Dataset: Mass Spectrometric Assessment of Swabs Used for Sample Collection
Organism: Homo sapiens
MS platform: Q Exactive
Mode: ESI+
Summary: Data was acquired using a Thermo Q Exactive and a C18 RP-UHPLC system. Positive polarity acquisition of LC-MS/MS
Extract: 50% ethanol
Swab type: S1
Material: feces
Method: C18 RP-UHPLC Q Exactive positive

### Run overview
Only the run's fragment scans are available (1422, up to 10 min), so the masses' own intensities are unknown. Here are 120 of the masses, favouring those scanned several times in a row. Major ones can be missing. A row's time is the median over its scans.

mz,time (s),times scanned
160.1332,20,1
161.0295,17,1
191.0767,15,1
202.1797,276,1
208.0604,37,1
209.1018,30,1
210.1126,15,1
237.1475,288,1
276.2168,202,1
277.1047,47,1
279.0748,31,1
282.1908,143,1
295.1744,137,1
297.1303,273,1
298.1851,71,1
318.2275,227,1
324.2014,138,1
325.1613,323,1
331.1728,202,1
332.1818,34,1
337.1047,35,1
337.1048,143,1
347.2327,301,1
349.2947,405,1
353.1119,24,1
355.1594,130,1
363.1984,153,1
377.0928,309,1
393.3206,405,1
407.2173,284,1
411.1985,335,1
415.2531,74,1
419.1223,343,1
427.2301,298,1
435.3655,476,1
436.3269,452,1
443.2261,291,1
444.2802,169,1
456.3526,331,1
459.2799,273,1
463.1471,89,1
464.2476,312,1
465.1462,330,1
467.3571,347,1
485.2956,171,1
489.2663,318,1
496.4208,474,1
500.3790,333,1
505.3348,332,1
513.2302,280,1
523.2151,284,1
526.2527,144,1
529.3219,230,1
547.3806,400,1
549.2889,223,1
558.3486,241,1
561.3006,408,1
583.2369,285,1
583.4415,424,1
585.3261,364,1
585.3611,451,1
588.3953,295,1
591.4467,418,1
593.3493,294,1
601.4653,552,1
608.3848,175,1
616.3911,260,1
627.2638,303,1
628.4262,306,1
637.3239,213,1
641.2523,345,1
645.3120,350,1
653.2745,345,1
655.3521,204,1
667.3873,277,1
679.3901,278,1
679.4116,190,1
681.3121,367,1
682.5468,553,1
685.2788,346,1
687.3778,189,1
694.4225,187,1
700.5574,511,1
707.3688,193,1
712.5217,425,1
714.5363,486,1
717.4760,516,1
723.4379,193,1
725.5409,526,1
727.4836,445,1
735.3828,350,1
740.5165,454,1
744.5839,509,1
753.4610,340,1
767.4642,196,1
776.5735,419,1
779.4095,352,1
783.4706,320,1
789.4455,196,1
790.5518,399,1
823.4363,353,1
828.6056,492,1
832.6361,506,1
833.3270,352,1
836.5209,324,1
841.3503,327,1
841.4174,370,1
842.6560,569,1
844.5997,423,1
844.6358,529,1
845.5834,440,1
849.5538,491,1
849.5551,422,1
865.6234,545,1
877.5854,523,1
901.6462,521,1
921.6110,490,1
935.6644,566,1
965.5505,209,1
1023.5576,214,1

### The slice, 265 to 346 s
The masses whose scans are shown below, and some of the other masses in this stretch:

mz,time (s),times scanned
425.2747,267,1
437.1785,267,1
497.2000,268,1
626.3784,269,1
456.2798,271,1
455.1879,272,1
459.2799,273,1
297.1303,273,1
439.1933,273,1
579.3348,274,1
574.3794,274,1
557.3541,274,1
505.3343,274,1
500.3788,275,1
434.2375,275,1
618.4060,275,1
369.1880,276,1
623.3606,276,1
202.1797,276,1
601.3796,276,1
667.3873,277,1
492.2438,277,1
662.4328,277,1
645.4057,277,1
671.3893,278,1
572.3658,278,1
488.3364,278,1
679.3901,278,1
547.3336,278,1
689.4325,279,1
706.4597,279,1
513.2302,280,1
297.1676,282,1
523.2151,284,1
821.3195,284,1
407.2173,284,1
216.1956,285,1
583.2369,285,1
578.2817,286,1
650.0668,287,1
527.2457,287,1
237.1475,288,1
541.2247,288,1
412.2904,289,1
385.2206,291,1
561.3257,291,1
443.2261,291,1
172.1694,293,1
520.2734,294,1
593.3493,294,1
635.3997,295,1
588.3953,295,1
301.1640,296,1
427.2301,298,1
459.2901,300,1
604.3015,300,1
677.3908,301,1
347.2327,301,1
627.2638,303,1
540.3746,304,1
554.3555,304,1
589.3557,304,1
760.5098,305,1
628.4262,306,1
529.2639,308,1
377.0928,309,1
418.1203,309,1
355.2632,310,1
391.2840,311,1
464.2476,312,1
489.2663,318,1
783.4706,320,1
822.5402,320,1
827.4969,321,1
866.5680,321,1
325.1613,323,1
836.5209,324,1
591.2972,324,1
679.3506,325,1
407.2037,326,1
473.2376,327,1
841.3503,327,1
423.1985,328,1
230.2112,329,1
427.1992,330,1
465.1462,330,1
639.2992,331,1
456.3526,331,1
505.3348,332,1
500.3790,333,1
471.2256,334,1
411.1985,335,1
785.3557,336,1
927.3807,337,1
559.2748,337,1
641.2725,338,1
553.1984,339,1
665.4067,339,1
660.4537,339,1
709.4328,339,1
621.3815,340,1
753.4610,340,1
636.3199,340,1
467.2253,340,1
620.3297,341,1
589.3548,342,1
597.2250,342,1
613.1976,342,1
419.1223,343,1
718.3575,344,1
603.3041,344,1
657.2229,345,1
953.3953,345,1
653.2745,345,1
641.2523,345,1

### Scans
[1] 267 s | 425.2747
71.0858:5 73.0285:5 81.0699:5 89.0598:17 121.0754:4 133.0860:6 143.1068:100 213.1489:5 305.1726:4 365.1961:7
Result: [M+H]+ of C20H40O9; best candidate, uncertain: CCCCCC(=O)OCCOCCOCCOCCOCCOCCOCCO.
Possible structures for C20H40O9 [M+H]+ (probability):
61% CCCCCC(=O)OCCOCCOCCOCCOCCOCCOCCO
39% none of these
Annotated peaks:
213.1489: C12H21O3+
143.1068: C8H15O2+
89.0598: C4H9O2+
81.0699: C6H9+
73.0285: C3H5O2+
71.0858: C5H11+

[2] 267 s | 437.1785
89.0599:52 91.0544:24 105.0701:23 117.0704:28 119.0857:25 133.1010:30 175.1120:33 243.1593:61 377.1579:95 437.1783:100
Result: C20H30NaO9+; most likely C20H30O9 as [M+Na]+. No structure assigned. A better scan would help confirm this.
Possible structures for C20H30O9 [M+Na]+ (probability):
8% C=C(CCOC(C)=O)CC1CC(OC(C)=O)C(OC(C)=O)C(CCOC(C)=O)O1
7% CC(=O)OC(C)CC(CC(CC1CC2CC(CC(=O)O2)O1)OC(C)=O)OC(C)=O (in silico)
4% CC(=O)OC(C)CC(CC(CC1CC(OC(C)=O)C=CO1)OC(C)=O)OC(C)=O (in silico)
3% C=CC(CC(COC(C)=O)OC(C)=O)OC(C=C)CC(COC(C)=O)OC(C)=O
78% none of these
Annotated peaks:
437.1783: precursor
377.1579: C18H26NaO7+ loss of C2H4O2
243.1593: C13H23O4+ loss of C7H7NaO5
175.1120: C12H15O+
119.0857: C9H11+
117.0704: C9H9+
105.0701: C8H9+
91.0544: C7H7+
89.0599: C4H9O2+

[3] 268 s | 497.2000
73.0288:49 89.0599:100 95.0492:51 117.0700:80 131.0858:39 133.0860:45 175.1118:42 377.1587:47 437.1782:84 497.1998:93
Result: Ion formula probably C22H34NaO11+.
Annotated peaks:
497.1998: precursor
437.1782: C20H30NaO9+ loss of C2H4O2
175.1118: C12H15O+
131.0858: C10H11+
117.0700: C9H9+
95.0492: C6H7O+
89.0599: C4H9O2+
73.0288: C3H5O2+

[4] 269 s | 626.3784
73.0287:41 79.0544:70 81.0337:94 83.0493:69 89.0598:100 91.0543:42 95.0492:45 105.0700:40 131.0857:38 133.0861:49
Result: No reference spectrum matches. Candidate ion formulas, none certain: C35H52N3O7+, score 0.09. Small ions: 131.0857 C10H11+, 105.0700 C8H9+, 95.0492 C6H7O+, 91.0543 C7H7+, 89.0598 C4H9O2+, 83.0493 C5H7O+, 81.0337 C5H5O+, 79.0544 C6H7+, 73.0287 C3H5O2+.

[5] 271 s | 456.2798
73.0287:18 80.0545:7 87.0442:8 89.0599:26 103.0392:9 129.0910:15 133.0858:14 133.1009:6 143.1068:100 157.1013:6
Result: [M+NH4]+ of C20H38O10; a weak lead is CCCCCC(=O)OCCOCCOCCOCCOCCOCCOCC(=O)O or something close to it.
Possible structures for C20H38O10 [M+NH4]+ (probability):
36% CCCCCC(=O)OCCOCCOCCOCCOCCOCCOCC(=O)O
64% none of these
Annotated peaks:
157.1013: C12H13+
143.1068: C8H15O2+
129.0910: C7H13O2+
103.0392: C4H7O3+
89.0599: C4H9O2+
87.0442: C4H7O2+
73.0287: C3H5O2+

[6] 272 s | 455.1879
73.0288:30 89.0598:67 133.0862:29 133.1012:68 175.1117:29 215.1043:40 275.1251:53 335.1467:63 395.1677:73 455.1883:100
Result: C20H32NaO10+; most likely C20H32O10 as [M+Na]+. No structure assigned.
Possible structures for C20H32O10 [M+Na]+ (probability):
20% 5,6,7,8-tetraacetyloxydodecanoic acid, CCCCC(OC(C)=O)C(OC(C)=O)C(OC(C)=O)C(CCCC(=O)O)OC(C)=O
80% none of these
Annotated peaks:
455.1883: precursor
395.1677: C18H28NaO8+ loss of C2H4O2
335.1467: C16H24NaO6+ loss of C4H8O4
275.1251: C14H20NaO4+ loss of C6H12O6
215.1043: C12H16NaO2+
175.1117: C12H15O+
89.0598: C4H9O2+
73.0288: C3H5O2+

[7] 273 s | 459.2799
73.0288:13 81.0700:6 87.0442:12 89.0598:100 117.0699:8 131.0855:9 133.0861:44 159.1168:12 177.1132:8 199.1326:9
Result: Likely decaethylene glycol, OCCOCCOCCOCCOCCOCCOCCOCCOCCOCCO or a close isomer (C20H42O11, [M+H]+).
Possible structures for C20H42O11 [M+H]+ (probability):
43% decaethylene glycol, OCCOCCOCCOCCOCCOCCOCCOCCOCCOCCO
57% none of these
Annotated peaks:
199.1326: C11H19O3+
159.1168: C12H15+
131.0855: C10H11+
117.0699: C9H9+
89.0598: C4H9O2+
87.0442: C4H7O2+
81.0700: C6H9+
73.0288: C3H5O2+

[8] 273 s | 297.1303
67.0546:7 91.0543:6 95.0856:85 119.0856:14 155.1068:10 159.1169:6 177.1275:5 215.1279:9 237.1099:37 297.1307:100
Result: C13H22NaO6+; most likely C13H22O6 as [M+Na]+. No structure assigned.
Possible structures for C13H22O6 [M+Na]+ (probability):
5% (3,5-diacetyloxy-2,4-dimethylpentyl) acetate, CC(=O)OCC(C)C(OC(C)=O)C(C)COC(C)=O
5% 2,2-bis(acetyloxymethyl)pentyl acetate, CCCC(COC(C)=O)(COC(C)=O)COC(C)=O
4% 4,7-diacetyloxyheptyl acetate, CC(=O)OCCCC(CCCOC(C)=O)OC(C)=O
86% none of these
Annotated peaks:
297.1307: precursor
237.1099: C11H18NaO4+ loss of C2H4O2
215.1279: C11H19O4+ loss of C2H3NaO2
177.1275: C12H17O+
159.1169: C12H15+
155.1068: C9H15O2+ loss of C4H7NaO4
119.0856: C9H11+
95.0856: C7H11+
91.0543: C7H7+
67.0546: C5H7+

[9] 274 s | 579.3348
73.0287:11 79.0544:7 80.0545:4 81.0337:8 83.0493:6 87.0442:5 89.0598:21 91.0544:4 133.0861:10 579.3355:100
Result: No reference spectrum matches. Candidate ion formulas, none certain: C28H51O12+, score 0.20; C32H51O7S+, score 0.15. Small ions: 91.0544 C7H7+, 89.0598 C4H9O2+, 87.0442 C4H7O2+, 83.0493 C5H7O+, 81.0337 C5H5O+, 79.0544 C6H7+, 73.0287 C3H5O2+.

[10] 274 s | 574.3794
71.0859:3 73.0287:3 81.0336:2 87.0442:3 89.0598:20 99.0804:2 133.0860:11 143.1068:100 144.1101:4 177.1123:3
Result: Likely CCCCCC(=O)OCCOCCOCCOCCOCCOCCOCCOCCOCCOCCO (C26H52O12, [M+NH4]+).
Possible structures for C26H52O12 [M+NH4]+ (probability):
73% CCCCCC(=O)OCCOCCOCCOCCOCCOCCOCCOCCOCCOCCO
27% none of these
Annotated peaks:
143.1068: C8H15O2+
89.0598: C4H9O2+

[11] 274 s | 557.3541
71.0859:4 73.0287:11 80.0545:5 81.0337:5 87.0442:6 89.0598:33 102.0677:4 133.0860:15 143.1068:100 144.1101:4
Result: Appears at about the same time as scan 10, and the two masses fit one molecule, C26H52O12, as [M+NH4]+ there and [M+H]+ here. Likely CCCCCC(=O)OCCOCCOCCOCCOCCOCCOCCOCCOCCOCCO (C26H52O12, [M+H]+).
Possible structures for C26H52O12 [M+H]+ (probability):
72% CCCCCC(=O)OCCOCCOCCOCCOCCOCCOCCOCCOCCOCCO
28% none of these
Annotated peaks:
143.1068: C8H15O2+
89.0598: C4H9O2+
87.0442: C4H7O2+
81.0337: C5H5O+
73.0287: C3H5O2+
71.0859: C5H11+

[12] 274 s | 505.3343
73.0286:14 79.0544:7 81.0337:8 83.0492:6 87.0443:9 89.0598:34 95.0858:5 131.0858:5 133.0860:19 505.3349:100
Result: C24H50NaO9+; most likely C24H50O9 as [M+Na]+. No structure assigned. Another ion of the same compound would help confirm this.
Annotated peaks:
505.3349: precursor
131.0858: C10H11+
95.0858: C7H11+
89.0598: C4H9O2+
87.0443: C4H7O2+
83.0492: C5H7O+
81.0337: C5H5O+
79.0544: C6H7+
73.0286: C3H5O2+

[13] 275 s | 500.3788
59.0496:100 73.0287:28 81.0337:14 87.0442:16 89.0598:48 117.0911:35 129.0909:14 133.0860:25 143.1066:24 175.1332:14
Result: Elutes with scan 12, and the two masses fit one molecule, C24H50O9, as [M+Na]+ there and [M+NH4]+ here. Likely PPG (8), CC(O)COC(C)COC(C)COC(C)COC(C)COC(C)COC(C)COC(C)CO or a close isomer (C24H50O9, [M+NH4]+).
Possible structures for C24H50O9 [M+NH4]+ (probability):
43% PPG (8), CC(O)COC(C)COC(C)COC(C)COC(C)COC(C)COC(C)COC(C)CO
57% none of these
Annotated peaks:
175.1332: C9H19O3+
143.1066: C8H15O2+
129.0909: C7H13O2+
117.0911: C6H13O2+
89.0598: C4H9O2+
87.0442: C4H7O2+
81.0337: C5H5O+
73.0287: C3H5O2+
59.0496: C3H7O+

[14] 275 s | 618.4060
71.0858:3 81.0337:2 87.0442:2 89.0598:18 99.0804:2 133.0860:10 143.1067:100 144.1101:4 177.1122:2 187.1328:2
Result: Likely CCCCCC(=O)OCCOCCOCCOCCOCCOCCOCCOCCOCCOCCOCCO (C28H56O13, [M+NH4]+).
Possible structures for C28H56O13 [M+NH4]+ (probability):
72% CCCCCC(=O)OCCOCCOCCOCCOCCOCCOCCOCCOCCOCCOCCO
3% CCC(C)(C)C(=O)OCCOCCOCCOCCOCCOCCOCCOCCOCCOCCOCCO
25% none of these
Annotated peaks:
143.1067: C8H15O2+
89.0598: C4H9O2+

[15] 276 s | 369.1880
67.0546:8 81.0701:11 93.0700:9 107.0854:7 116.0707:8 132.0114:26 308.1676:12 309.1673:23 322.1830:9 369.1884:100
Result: C17H30NaO7+; most likely C17H30O7 as [M+Na]+. No structure assigned. A better scan would help confirm this.
Annotated peaks:
369.1884: precursor
309.1673: C15H26NaO5+ loss of C2H4O2
107.0854: C8H11+
93.0700: C7H9+
81.0701: C6H9+
67.0546: C5H7+

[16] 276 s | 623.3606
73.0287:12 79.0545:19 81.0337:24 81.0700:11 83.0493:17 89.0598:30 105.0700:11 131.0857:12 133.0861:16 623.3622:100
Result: Comes out with scan 14, and the two masses fit one molecule, C28H56O13, as [M+NH4]+ there and [M+Na]+ here. The ion is then C28H56NaO13+.
Annotated peaks:
623.3622: precursor
131.0857: C10H11+
105.0700: C8H9+
89.0598: C4H9O2+
83.0493: C5H7O+
81.0700: C6H9+
81.0337: C5H5O+
79.0545: C6H7+
73.0287: C3H5O2+

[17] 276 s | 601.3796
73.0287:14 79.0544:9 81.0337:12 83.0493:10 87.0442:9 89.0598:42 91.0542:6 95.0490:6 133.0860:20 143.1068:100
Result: Appears at about the same time as scan 14, and the two masses fit one molecule, C28H56O13, as [M+NH4]+ there and [M+H]+ here. The ion is then C28H57O13+.
Possible structures for C28H56O13 [M+H]+ (probability):
34% CCCCCC(=O)OCCOCCOCCOCCOCCOCCOCCOCCOCCOCCOCCO
7% CCC(C)(C)C(=O)OCCOCCOCCOCCOCCOCCOCCOCCOCCOCCOCCO
59% none of these
Annotated peaks:
143.1068: C8H15O2+
95.0490: C6H7O+
91.0542: C7H7+
89.0598: C4H9O2+
87.0442: C4H7O2+
83.0493: C5H7O+
81.0337: C5H5O+
79.0544: C6H7+
73.0287: C3H5O2+

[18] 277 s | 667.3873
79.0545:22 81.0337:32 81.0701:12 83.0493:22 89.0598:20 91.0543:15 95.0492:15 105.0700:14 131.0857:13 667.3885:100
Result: [M+Na]+ of C30H60O14; best candidate, uncertain: CCCCCC(=O)OCCOCCOCCOCCOCCOCCOCCOCCOCCOCCOCCOCCO. Another ion of the same compound would help confirm this.
Annotated peaks:
667.3885: precursor
131.0857: C10H11+
105.0700: C8H9+
95.0492: C6H7O+
91.0543: C7H7+
89.0598: C4H9O2+
83.0493: C5H7O+
81.0701: C6H9+
81.0337: C5H5O+
79.0545: C6H7+

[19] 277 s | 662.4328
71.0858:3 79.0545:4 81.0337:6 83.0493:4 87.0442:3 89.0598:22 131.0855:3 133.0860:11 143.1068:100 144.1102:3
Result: Comes out with scan 18, and the two masses fit one molecule, C30H60O14, as [M+Na]+ there and [M+NH4]+ here. Likely CCCCCC(=O)OCCOCCOCCOCCOCCOCCOCCOCCOCCOCCOCCOCCO (C30H60O14, [M+NH4]+). Likely class: Fatty Acyls.
Possible structures for C30H60O14 [M+NH4]+ (probability):
73% CCCCCC(=O)OCCOCCOCCOCCOCCOCCOCCOCCOCCOCCOCCOCCO
27% none of these
Annotated peaks:
143.1068: C8H15O2+
89.0598: C4H9O2+
81.0337: C5H5O+
79.0545: C6H7+

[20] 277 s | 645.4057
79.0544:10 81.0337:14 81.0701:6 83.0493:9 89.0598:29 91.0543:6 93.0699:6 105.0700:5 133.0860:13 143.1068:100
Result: Appears at about the same time as scan 19, and together they fit one molecule, C30H60O14, as [M+NH4]+ there and [M+H]+ here. That would make the ion C30H61O14+.
Possible structures for C30H60O14 [M+H]+ (probability):
43% CCCCCC(=O)OCCOCCOCCOCCOCCOCCOCCOCCOCCOCCOCCOCCO
57% none of these
Annotated peaks:
143.1068: C8H15O2+
105.0700: C8H9+
93.0699: C7H9+
91.0543: C7H7+
89.0598: C4H9O2+
83.0493: C5H7O+
81.0701: C6H9+
81.0337: C5H5O+
79.0544: C6H7+

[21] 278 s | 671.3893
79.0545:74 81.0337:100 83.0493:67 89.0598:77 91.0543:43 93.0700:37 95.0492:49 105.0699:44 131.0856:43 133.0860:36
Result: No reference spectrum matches. Candidate ion formulas, none certain: C37H55N2O9+, score 0.27. Small ions: 131.0856 C10H11+, 105.0699 C8H9+, 95.0492 C6H7O+, 93.0700 C7H9+, 91.0543 C7H7+, 89.0598 C4H9O2+, 83.0493 C5H7O+, 81.0337 C5H5O+, 79.0545 C6H7+.

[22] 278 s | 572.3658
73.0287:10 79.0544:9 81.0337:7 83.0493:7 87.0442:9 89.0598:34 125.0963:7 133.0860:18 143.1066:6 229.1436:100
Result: C26H54NO12+; most likely C26H50O12 as [M+NH4]+. No structure assigned.
Possible structures for C26H50O12 [M+NH4]+ (probability):
17% O=C(CCCCCCCCC(=O)OCCOCCOCCOCCO)OCCOCCOCCOCCO
5% O=C(O)CCCCCCCCC(=O)OCCOCCOCCOCCOCCOCCOCCOCCO (in silico)
78% none of these
Annotated peaks:
229.1436: C12H21O4+
143.1066: C8H15O2+
125.0963: C8H13O+
89.0598: C4H9O2+
87.0442: C4H7O2+
83.0493: C5H7O+
81.0337: C5H5O+
79.0544: C6H7+
73.0287: C3H5O2+

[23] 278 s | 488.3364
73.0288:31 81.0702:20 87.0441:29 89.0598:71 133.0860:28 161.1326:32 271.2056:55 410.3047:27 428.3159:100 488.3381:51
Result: C29H46NO5+; most likely C29H45NO5 as [M+H]+. No structure assigned.
Possible structures for C29H45NO5 [M+H]+ (probability):
10% CC(=O)OC1CCC2(C)C(CCC3C2CCC2(C)C3CC3OC4(OCC(C)CC4=NO)C(C)C32)C1
4% CC(=O)OC1CC2C3CC=C4CC(O)CCC4(C)C3CCC2(C)C1C(C)C(=O)CCC(C)C=NO
3% CC(=O)OC1CCC2(C)C(CCC3C2CCC2(C)C3CC3OC4(CC(C)CO4)C(=NO)C(C)C32)C1
3% CC(=O)OC1CC(CO)CNC12OC1CC3C4CCC5CC(=O)CCC5(C)C4CCC3(C)C1C2C (in silico)
80% none of these
Annotated peaks:
488.3381: precursor
428.3159: C27H42NO3+ loss of C2H4O2
410.3047: C27H40NO2+ loss of C2H6O3
271.2056: C19H27O+
161.1326: C12H17+
87.0441: C4H7O2+
81.0702: C6H9+
73.0288: C3H5O2+

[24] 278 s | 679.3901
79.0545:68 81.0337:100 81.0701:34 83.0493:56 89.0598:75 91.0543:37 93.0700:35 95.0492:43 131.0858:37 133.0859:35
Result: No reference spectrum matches. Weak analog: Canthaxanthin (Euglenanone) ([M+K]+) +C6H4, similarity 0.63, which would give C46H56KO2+. Candidate ion formulas, none certain: C33H59O14+, score 0.61. Top candidate: [M+H]+ of C33H58O14. If C33H59O14+: fragments: 131.0858 C10H11+, 95.0492 C6H7O+, 93.0700 C7H9+, 91.0543 C7H7+, 89.0598 C4H9O2+, 83.0493 C5H7O+, 81.0701 C6H9+, 81.0337 C5H5O+, 79.0545 C6H7+.

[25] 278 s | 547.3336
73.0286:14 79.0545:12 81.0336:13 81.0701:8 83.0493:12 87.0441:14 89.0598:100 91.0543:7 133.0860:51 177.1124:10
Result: Likely dodecaethylene glycol, OCCOCCOCCOCCOCCOCCOCCOCCOCCOCCOCCOCCO (C24H50O13, [M+H]+). A better scan would help confirm this.
Possible structures for C24H50O13 [M+H]+ (probability):
76% dodecaethylene glycol, OCCOCCOCCOCCOCCOCCOCCOCCOCCOCCOCCOCCO
24% none of these
Annotated peaks:
91.0543: C7H7+
89.0598: C4H9O2+
87.0441: C4H7O2+
83.0493: C5H7O+
81.0701: C6H9+
81.0336: C5H5O+
79.0545: C6H7+
73.0286: C3H5O2+

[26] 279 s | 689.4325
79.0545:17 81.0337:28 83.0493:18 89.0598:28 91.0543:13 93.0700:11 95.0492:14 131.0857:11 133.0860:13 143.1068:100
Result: Ion formula probably C32H65O15+. Another ion of the same compound would help confirm this.
Annotated peaks:
143.1068: C8H15O2+
131.0857: C10H11+
95.0492: C6H7O+
93.0700: C7H9+
91.0543: C7H7+
89.0598: C4H9O2+
83.0493: C5H7O+
81.0337: C5H5O+
79.0545: C6H7+

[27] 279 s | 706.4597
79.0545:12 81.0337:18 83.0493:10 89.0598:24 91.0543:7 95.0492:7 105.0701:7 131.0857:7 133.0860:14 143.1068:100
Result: C32H68NO15+; most likely C32H64O15 as [M+NH4]+. No structure assigned.
Possible structures for C32H64O15 [M+NH4]+ (probability):
12% CCCCCC(=O)OCCOCCOCCOCCOCCOCCOCCOCCOCCOCCOCCOCCOCCO (in silico)
88% none of these
Annotated peaks:
143.1068: C8H15O2+
131.0857: C10H11+
105.0701: C8H9+
95.0492: C6H7O+
91.0543: C7H7+
89.0598: C4H9O2+
83.0493: C5H7O+
81.0337: C5H5O+
79.0545: C6H7+

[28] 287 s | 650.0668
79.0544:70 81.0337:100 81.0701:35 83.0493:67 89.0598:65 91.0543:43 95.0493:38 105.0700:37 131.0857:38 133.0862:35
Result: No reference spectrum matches. Candidate ion formulas, none certain: C19H24NO24+, score 0.64. If C19H24NO24+: peaks explained: 131.0857 C10H11+, 105.0700 C8H9+, 95.0493 C6H7O+, 91.0543 C7H7+, 89.0598 C4H9O2+, 83.0493 C5H7O+, 81.0701 C6H9+, 81.0337 C5H5O+, 79.0544 C6H7+.

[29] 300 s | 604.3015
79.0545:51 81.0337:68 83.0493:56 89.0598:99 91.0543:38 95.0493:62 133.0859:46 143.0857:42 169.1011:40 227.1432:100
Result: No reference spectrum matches. Candidate ion formulas, none certain: C34H42N3O7+, score 0.18. Small ions: 169.1011 C13H13+, 143.0857 C11H11+, 95.0493 C6H7O+, 91.0543 C7H7+, 89.0598 C4H9O2+, 83.0493 C5H7O+, 81.0337 C5H5O+, 79.0545 C6H7+.

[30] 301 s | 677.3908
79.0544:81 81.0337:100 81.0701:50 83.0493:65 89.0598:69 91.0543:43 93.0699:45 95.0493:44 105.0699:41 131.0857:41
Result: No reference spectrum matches. Candidate ion formulas, none certain: C37H57O11+, score 0.17. Small ions: 131.0857 C10H11+, 105.0699 C8H9+, 95.0493 C6H7O+, 93.0699 C7H9+, 91.0543 C7H7+, 89.0598 C4H9O2+, 83.0493 C5H7O+, 81.0701 C6H9+, 81.0337 C5H5O+, 79.0544 C6H7+.

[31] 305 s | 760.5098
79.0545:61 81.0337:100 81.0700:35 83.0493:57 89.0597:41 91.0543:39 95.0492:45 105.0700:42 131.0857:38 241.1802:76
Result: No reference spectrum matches. No confident formula. Small ions: 131.0857 C10H11+, 105.0700 C8H9+, 95.0492 C6H7O+, 91.0543 C7H7+, 89.0597 C4H9O2+, 83.0493 C5H7O+, 81.0700 C6H9+, 81.0337 C5H5O+, 79.0545 C6H7+.

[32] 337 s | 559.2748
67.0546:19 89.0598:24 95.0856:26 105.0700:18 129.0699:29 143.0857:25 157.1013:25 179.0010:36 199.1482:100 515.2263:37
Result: Ion formula probably C27H43O12+.
Annotated peaks:
199.1482: C15H19+
157.1013: C12H13+
143.0857: C11H11+
129.0699: C10H9+
105.0700: C8H9+
95.0856: C7H11+
89.0598: C4H9O2+
67.0546: C5H7+

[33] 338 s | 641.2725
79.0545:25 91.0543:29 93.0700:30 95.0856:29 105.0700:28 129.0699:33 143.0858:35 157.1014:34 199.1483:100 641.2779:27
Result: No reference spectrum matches. Candidate ion formulas, none certain: C38H41O9+, score 0.20. Small ions: 157.1014 C12H13+, 143.0858 C11H11+, 129.0699 C10H9+, 105.0700 C8H9+, 95.0856 C7H11+, 93.0700 C7H9+, 91.0543 C7H7+, 79.0545 C6H7+.

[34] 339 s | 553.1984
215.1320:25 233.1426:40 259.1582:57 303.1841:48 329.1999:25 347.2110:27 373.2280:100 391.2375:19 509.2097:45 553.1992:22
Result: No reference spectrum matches. No confident formula. Neutral losses: CO2 to 509.2097.

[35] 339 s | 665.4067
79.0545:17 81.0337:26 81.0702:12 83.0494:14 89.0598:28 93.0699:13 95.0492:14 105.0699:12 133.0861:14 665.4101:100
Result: [M+Na]+ of C31H62O13; best candidate, uncertain: CCCCCCCCC(=O)OCCOCCOCCOCCOCCOCCOCCOCCOCCOCCOCCO. Likely class: Fatty Acyls. Another ion of the same compound would help confirm this.
Annotated peaks:
665.4101: precursor
105.0699: C8H9+
95.0492: C6H7O+
93.0699: C7H9+
89.0598: C4H9O2+
83.0494: C5H7O+
81.0702: C6H9+
81.0337: C5H5O+
79.0545: C6H7+

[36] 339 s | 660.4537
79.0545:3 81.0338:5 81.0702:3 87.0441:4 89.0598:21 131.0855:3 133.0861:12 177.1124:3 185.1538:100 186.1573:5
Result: Appears at about the same time as scan 35, and the two masses fit one molecule, C31H62O13, as [M+Na]+ there and [M+NH4]+ here. Likely CCCCCCCCC(=O)OCCOCCOCCOCCOCCOCCOCCOCCOCCOCCOCCO (C31H62O13, [M+NH4]+).
Possible structures for C31H62O13 [M+NH4]+ (probability):
70% CCCCCCCCC(=O)OCCOCCOCCOCCOCCOCCOCCOCCOCCOCCOCCO
30% none of these
Annotated peaks:
185.1538: C11H21O2+
89.0598: C4H9O2+
87.0441: C4H7O2+
81.0338: C5H5O+

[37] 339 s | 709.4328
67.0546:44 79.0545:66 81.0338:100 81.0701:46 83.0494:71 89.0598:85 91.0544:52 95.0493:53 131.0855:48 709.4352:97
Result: C33H66NaO14+; most likely C33H66O14 as [M+Na]+. No structure assigned. Another ion of the same compound would help confirm this.
Annotated peaks:
709.4352: precursor
131.0855: C10H11+
95.0493: C6H7O+
91.0544: C7H7+
89.0598: C4H9O2+
83.0494: C5H7O+
81.0701: C6H9+
81.0338: C5H5O+
79.0545: C6H7+
67.0546: C5H7+

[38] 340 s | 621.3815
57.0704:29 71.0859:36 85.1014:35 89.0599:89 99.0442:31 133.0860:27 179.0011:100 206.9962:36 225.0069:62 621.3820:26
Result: Composition C29H58NaO12+; not identified further. Another ion of the same compound would help confirm this.
Annotated peaks:
621.3820: precursor
99.0442: C5H7O2+
89.0599: C4H9O2+
85.1014: C6H13+
71.0859: C5H11+
57.0704: C4H9+

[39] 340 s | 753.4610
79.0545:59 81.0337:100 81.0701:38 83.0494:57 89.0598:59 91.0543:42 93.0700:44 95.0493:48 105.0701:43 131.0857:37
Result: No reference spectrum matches. Candidate ion formulas, none certain: C37H69O15+, score 0.44. Small ions: 131.0857 C10H11+, 105.0701 C8H9+, 95.0493 C6H7O+, 93.0700 C7H9+, 91.0543 C7H7+, 89.0598 C4H9O2+, 83.0494 C5H7O+, 81.0701 C6H9+, 81.0337 C5H5O+, 79.0545 C6H7+.

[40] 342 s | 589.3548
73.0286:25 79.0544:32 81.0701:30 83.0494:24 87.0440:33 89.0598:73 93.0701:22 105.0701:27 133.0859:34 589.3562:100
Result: Ion formula probably C28H54NaO11+. Another ion of the same compound would help confirm this.
Annotated peaks:
589.3562: precursor
105.0701: C8H9+
93.0701: C7H9+
89.0598: C4H9O2+
87.0440: C4H7O2+
83.0494: C5H7O+
81.0701: C6H9+
79.0544: C6H7+
73.0286: C3H5O2+

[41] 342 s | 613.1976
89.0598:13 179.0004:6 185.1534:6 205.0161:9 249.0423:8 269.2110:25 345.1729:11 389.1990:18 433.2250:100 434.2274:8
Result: C32H32F3N2O5S+ fits the precursor's mass; [M+H]+ of C32H31F3N2O5S. Structure not assigned.
Annotated peaks:
185.1534: C11H21O2+
179.0004: C5H7O5S+

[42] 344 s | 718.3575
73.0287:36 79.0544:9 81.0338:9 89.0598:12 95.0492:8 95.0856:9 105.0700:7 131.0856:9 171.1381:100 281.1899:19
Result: Ion formula probably C34H52N7O8S+. This spectrum alone may not be enough to confirm it.
Annotated peaks:
171.1381: C10H19O2+
131.0856: C10H11+
105.0700: C8H9+
95.0856: C7H11+
95.0492: C6H7O+
81.0338: C5H5O+
79.0544: C6H7+
73.0287: C3H5O2+

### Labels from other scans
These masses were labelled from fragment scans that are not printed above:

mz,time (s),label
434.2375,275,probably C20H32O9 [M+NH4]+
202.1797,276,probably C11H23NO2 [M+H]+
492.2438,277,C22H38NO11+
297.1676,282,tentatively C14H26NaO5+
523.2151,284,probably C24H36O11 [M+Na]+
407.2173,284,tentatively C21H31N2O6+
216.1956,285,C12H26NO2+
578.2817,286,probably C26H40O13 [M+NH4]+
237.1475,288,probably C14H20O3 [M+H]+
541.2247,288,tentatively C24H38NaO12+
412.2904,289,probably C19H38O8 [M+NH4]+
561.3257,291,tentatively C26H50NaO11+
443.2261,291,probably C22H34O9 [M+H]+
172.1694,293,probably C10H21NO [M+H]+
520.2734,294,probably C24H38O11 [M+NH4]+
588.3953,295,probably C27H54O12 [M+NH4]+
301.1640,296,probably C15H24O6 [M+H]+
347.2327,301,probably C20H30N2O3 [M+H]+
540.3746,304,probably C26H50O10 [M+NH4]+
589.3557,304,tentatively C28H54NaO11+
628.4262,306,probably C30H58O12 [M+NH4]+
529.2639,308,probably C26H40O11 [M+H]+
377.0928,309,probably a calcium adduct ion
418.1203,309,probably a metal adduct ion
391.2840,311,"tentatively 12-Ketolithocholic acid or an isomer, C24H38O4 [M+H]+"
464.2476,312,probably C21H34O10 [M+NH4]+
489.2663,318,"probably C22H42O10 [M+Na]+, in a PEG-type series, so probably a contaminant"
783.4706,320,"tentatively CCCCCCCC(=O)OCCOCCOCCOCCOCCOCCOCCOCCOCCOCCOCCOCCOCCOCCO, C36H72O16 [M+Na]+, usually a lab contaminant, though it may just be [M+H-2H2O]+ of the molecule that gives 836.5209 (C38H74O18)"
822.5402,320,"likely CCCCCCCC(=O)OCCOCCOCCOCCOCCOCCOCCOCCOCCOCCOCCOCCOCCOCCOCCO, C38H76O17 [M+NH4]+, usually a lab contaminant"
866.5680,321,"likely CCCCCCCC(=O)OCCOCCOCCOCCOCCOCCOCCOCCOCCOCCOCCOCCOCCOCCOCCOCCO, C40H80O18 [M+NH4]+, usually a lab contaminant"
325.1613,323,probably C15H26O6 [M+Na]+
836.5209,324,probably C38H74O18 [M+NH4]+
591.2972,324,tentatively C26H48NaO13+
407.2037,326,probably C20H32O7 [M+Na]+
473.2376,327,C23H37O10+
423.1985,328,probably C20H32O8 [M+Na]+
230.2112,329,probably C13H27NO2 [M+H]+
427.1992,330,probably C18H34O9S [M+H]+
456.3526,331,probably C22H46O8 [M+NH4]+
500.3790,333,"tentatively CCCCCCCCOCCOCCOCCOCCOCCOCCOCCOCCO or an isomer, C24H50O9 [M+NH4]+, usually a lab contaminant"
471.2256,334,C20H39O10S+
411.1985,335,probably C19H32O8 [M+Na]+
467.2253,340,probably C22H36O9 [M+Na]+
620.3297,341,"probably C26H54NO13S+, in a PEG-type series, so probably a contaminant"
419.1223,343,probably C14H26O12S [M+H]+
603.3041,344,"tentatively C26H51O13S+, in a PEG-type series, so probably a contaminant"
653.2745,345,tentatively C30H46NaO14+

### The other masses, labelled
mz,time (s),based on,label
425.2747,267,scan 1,"tentatively CCCCCC(=O)OCCOCCOCCOCCOCCOCCOCCO, C20H40O9 [M+H]+, usually a lab contaminant"
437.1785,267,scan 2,probably C20H30O9 [M+Na]+
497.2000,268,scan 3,tentatively C22H34NaO11+
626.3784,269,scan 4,not assigned
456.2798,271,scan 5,"tentatively CCCCCC(=O)OCCOCCOCCOCCOCCOCCOCC(=O)O or an isomer, C20H38O10 [M+NH4]+, usually a lab contaminant"
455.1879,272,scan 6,probably C20H32O10 [M+Na]+
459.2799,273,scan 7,"likely decaethylene glycol or an isomer, C20H42O11 [M+H]+, usually a lab contaminant"
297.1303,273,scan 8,probably C13H22O6 [M+Na]+
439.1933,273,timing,probably [M+Na]+ of the molecule that gives 434.2375 (C20H32O9)
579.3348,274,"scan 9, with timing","probably [M+Na]+ of the molecule that gives 557.3541 (likely CCCCCC(=O)OCCOCCOCCOCCOCCOCCOCCOCCOCCOCCO), usually a lab contaminant"
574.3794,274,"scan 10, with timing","probably [M+NH4]+ of the molecule that gives 557.3541 (likely CCCCCC(=O)OCCOCCOCCOCCOCCOCCOCCOCCOCCOCCO), usually a lab contaminant"
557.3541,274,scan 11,"likely CCCCCC(=O)OCCOCCOCCOCCOCCOCCOCCOCCOCCOCCO, C26H52O12 [M+H]+, usually a lab contaminant"
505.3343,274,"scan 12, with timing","probably [M+Na]+ of the molecule that gives 500.3788 (likely PPG (8) or an isomer), usually a lab contaminant"
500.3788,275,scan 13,"likely PPG (8) or an isomer, C24H50O9 [M+NH4]+, usually a lab contaminant"
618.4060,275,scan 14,"likely CCCCCC(=O)OCCOCCOCCOCCOCCOCCOCCOCCOCCOCCOCCO, C28H56O13 [M+NH4]+, usually a lab contaminant"
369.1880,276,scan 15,probably C17H30O7 [M+Na]+
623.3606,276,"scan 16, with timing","probably [M+Na]+ of the molecule that gives 618.4060 (likely CCCCCC(=O)OCCOCCOCCOCCOCCOCCOCCOCCOCCOCCOCCO), usually a lab contaminant"
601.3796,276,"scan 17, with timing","probably [M+H]+ of the molecule that gives 618.4060 (likely CCCCCC(=O)OCCOCCOCCOCCOCCOCCOCCOCCOCCOCCOCCO), usually a lab contaminant"
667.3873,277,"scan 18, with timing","probably [M+Na]+ of the molecule that gives 662.4328 (C30H60O14), usually a lab contaminant"
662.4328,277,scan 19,"likely CCCCCC(=O)OCCOCCOCCOCCOCCOCCOCCOCCOCCOCCOCCOCCO, C30H60O14 [M+NH4]+, usually a lab contaminant"
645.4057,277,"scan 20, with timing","probably [M+H]+ of the molecule that gives 662.4328 (C30H60O14), usually a lab contaminant"
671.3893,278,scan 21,not assigned
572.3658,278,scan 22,probably C26H50O12 [M+NH4]+
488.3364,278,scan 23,probably C29H45NO5 [M+H]+
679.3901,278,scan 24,not assigned
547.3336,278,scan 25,"likely dodecaethylene glycol, C24H50O13 [M+H]+, usually a lab contaminant"
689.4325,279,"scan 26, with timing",probably [M+H]+ of the molecule that gives 706.4597 (C32H64O15)
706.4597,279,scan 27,probably C32H64O15 [M+NH4]+
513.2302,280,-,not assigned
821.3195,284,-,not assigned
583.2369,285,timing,probably [M+Na]+ of the molecule that gives 578.2817 (C26H40O13)
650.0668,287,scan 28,not assigned
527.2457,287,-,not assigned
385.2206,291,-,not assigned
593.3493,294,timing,probably [M+Na]+ of the molecule that gives 588.3953 (C27H54O12)
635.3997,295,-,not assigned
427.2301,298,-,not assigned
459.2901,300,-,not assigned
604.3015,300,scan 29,not assigned
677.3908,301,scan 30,not assigned
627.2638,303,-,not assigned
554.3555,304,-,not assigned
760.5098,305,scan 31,not assigned
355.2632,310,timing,probably [M+H-2H2O]+ of the molecule that gives 391.2840 (tentatively 12-Ketolithocholic acid or an isomer)
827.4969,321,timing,"probably [M+Na]+ of the molecule that gives 822.5402 (C38H76O17), usually a lab contaminant"
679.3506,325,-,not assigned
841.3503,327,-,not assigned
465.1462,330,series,"likely a PEG-type polymer or detergent, in a series 44.026 Da apart in neutral mass"
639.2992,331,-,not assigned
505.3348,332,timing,"probably [M+Na]+ of the molecule that gives 500.3790 (tentatively CCCCCCCCOCCOCCOCCOCCOCCOCCOCCOCCO or an isomer), usually a lab contaminant"
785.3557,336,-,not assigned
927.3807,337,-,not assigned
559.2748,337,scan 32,tentatively C27H43O12+
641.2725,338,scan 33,not assigned
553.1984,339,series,"likely a PEG-type polymer or detergent, in a series 44.026 Da apart in neutral mass"
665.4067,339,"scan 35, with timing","probably [M+Na]+ of the molecule that gives 660.4537 (C31H62O13), usually a lab contaminant"
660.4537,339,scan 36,"likely CCCCCCCCC(=O)OCCOCCOCCOCCOCCOCCOCCOCCOCCOCCOCCO, C31H62O13 [M+NH4]+, usually a lab contaminant"
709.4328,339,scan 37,probably C33H66O14 [M+Na]+
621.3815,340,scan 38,probably C29H58NaO12+
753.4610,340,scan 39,not assigned
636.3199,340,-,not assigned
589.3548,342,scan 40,tentatively C28H54NaO11+
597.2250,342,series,"likely a PEG-type polymer or detergent, in a series 44.026 Da apart in neutral mass"
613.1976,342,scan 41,probably C32H31F3N2O5S [M+H]+
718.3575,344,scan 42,tentatively C34H52N7O8S+
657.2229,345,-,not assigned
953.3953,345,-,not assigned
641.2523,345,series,"likely a PEG-type polymer or detergent, in a series 44.026 Da apart in neutral mass"

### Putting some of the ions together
- At 274 s, 3 masses probably come from one molecule, likely CCCCCC(=O)OCCOCCOCCOCCOCCOCCOCCOCCOCCOCCO (C26H52O12), usually a lab contaminant: 557.3541 [M+H]+, 579.3348 [M+Na]+ and 574.3794 [M+NH4]+.
- At 275 s, 2 masses probably come from one molecule, likely PPG (8) or an isomer (C24H50O9), usually a lab contaminant: 500.3788 [M+NH4]+ and 505.3343 [M+Na]+.
- At 275 s, 2 masses probably come from one molecule, C20H32O9: 434.2375 [M+NH4]+ and 439.1933 [M+Na]+.
- At 275 s, 3 masses probably come from one molecule, likely CCCCCC(=O)OCCOCCOCCOCCOCCOCCOCCOCCOCCOCCOCCO (C28H56O13), usually a lab contaminant: 618.4060 [M+NH4]+, 601.3796 [M+H]+ and 623.3606 [M+Na]+.
- At 277 s, 3 masses probably come from one molecule, likely CCCCCC(=O)OCCOCCOCCOCCOCCOCCOCCOCCOCCOCCOCCOCCO (C30H60O14), usually a lab contaminant: 662.4328 [M+NH4]+, 645.4057 [M+H]+ and 667.3873 [M+Na]+.
- At 279 s, 2 masses probably come from one molecule, C32H64O15: 706.4597 [M+NH4]+ and 689.4325 [M+H]+.
- At 286 s, 2 masses probably come from one molecule, C26H40O13: 578.2817 [M+NH4]+ and 583.2369 [M+Na]+.
- At 295 s, 2 masses probably come from one molecule, C27H54O12: 588.3953 [M+NH4]+ and 593.3493 [M+Na]+.
- At 311 s, 2 masses probably come from one molecule, tentatively 12-Ketolithocholic acid or an isomer (C24H38O4): 391.2840 [M+H]+ and 355.2632 [M+H-2H2O]+.
- At 320 s, 2 masses probably come from one molecule, likely CCCCCCCC(=O)OCCOCCOCCOCCOCCOCCOCCOCCOCCOCCOCCOCCOCCOCCOCCO (C38H76O17), usually a lab contaminant: 822.5402 [M+NH4]+ and 827.4969 [M+Na]+.
- At 333 s, 2 masses probably come from one molecule, tentatively CCCCCCCCOCCOCCOCCOCCOCCOCCOCCOCCO or an isomer (C24H50O9), usually a lab contaminant: 500.3790 [M+NH4]+ and 505.3348 [M+Na]+.
- At 339 s, 2 masses probably come from one molecule, likely CCCCCCCCC(=O)OCCOCCOCCOCCOCCOCCOCCOCCOCCOCCOCCO (C31H62O13), usually a lab contaminant: 660.4537 [M+NH4]+ and 665.4067 [M+Na]+.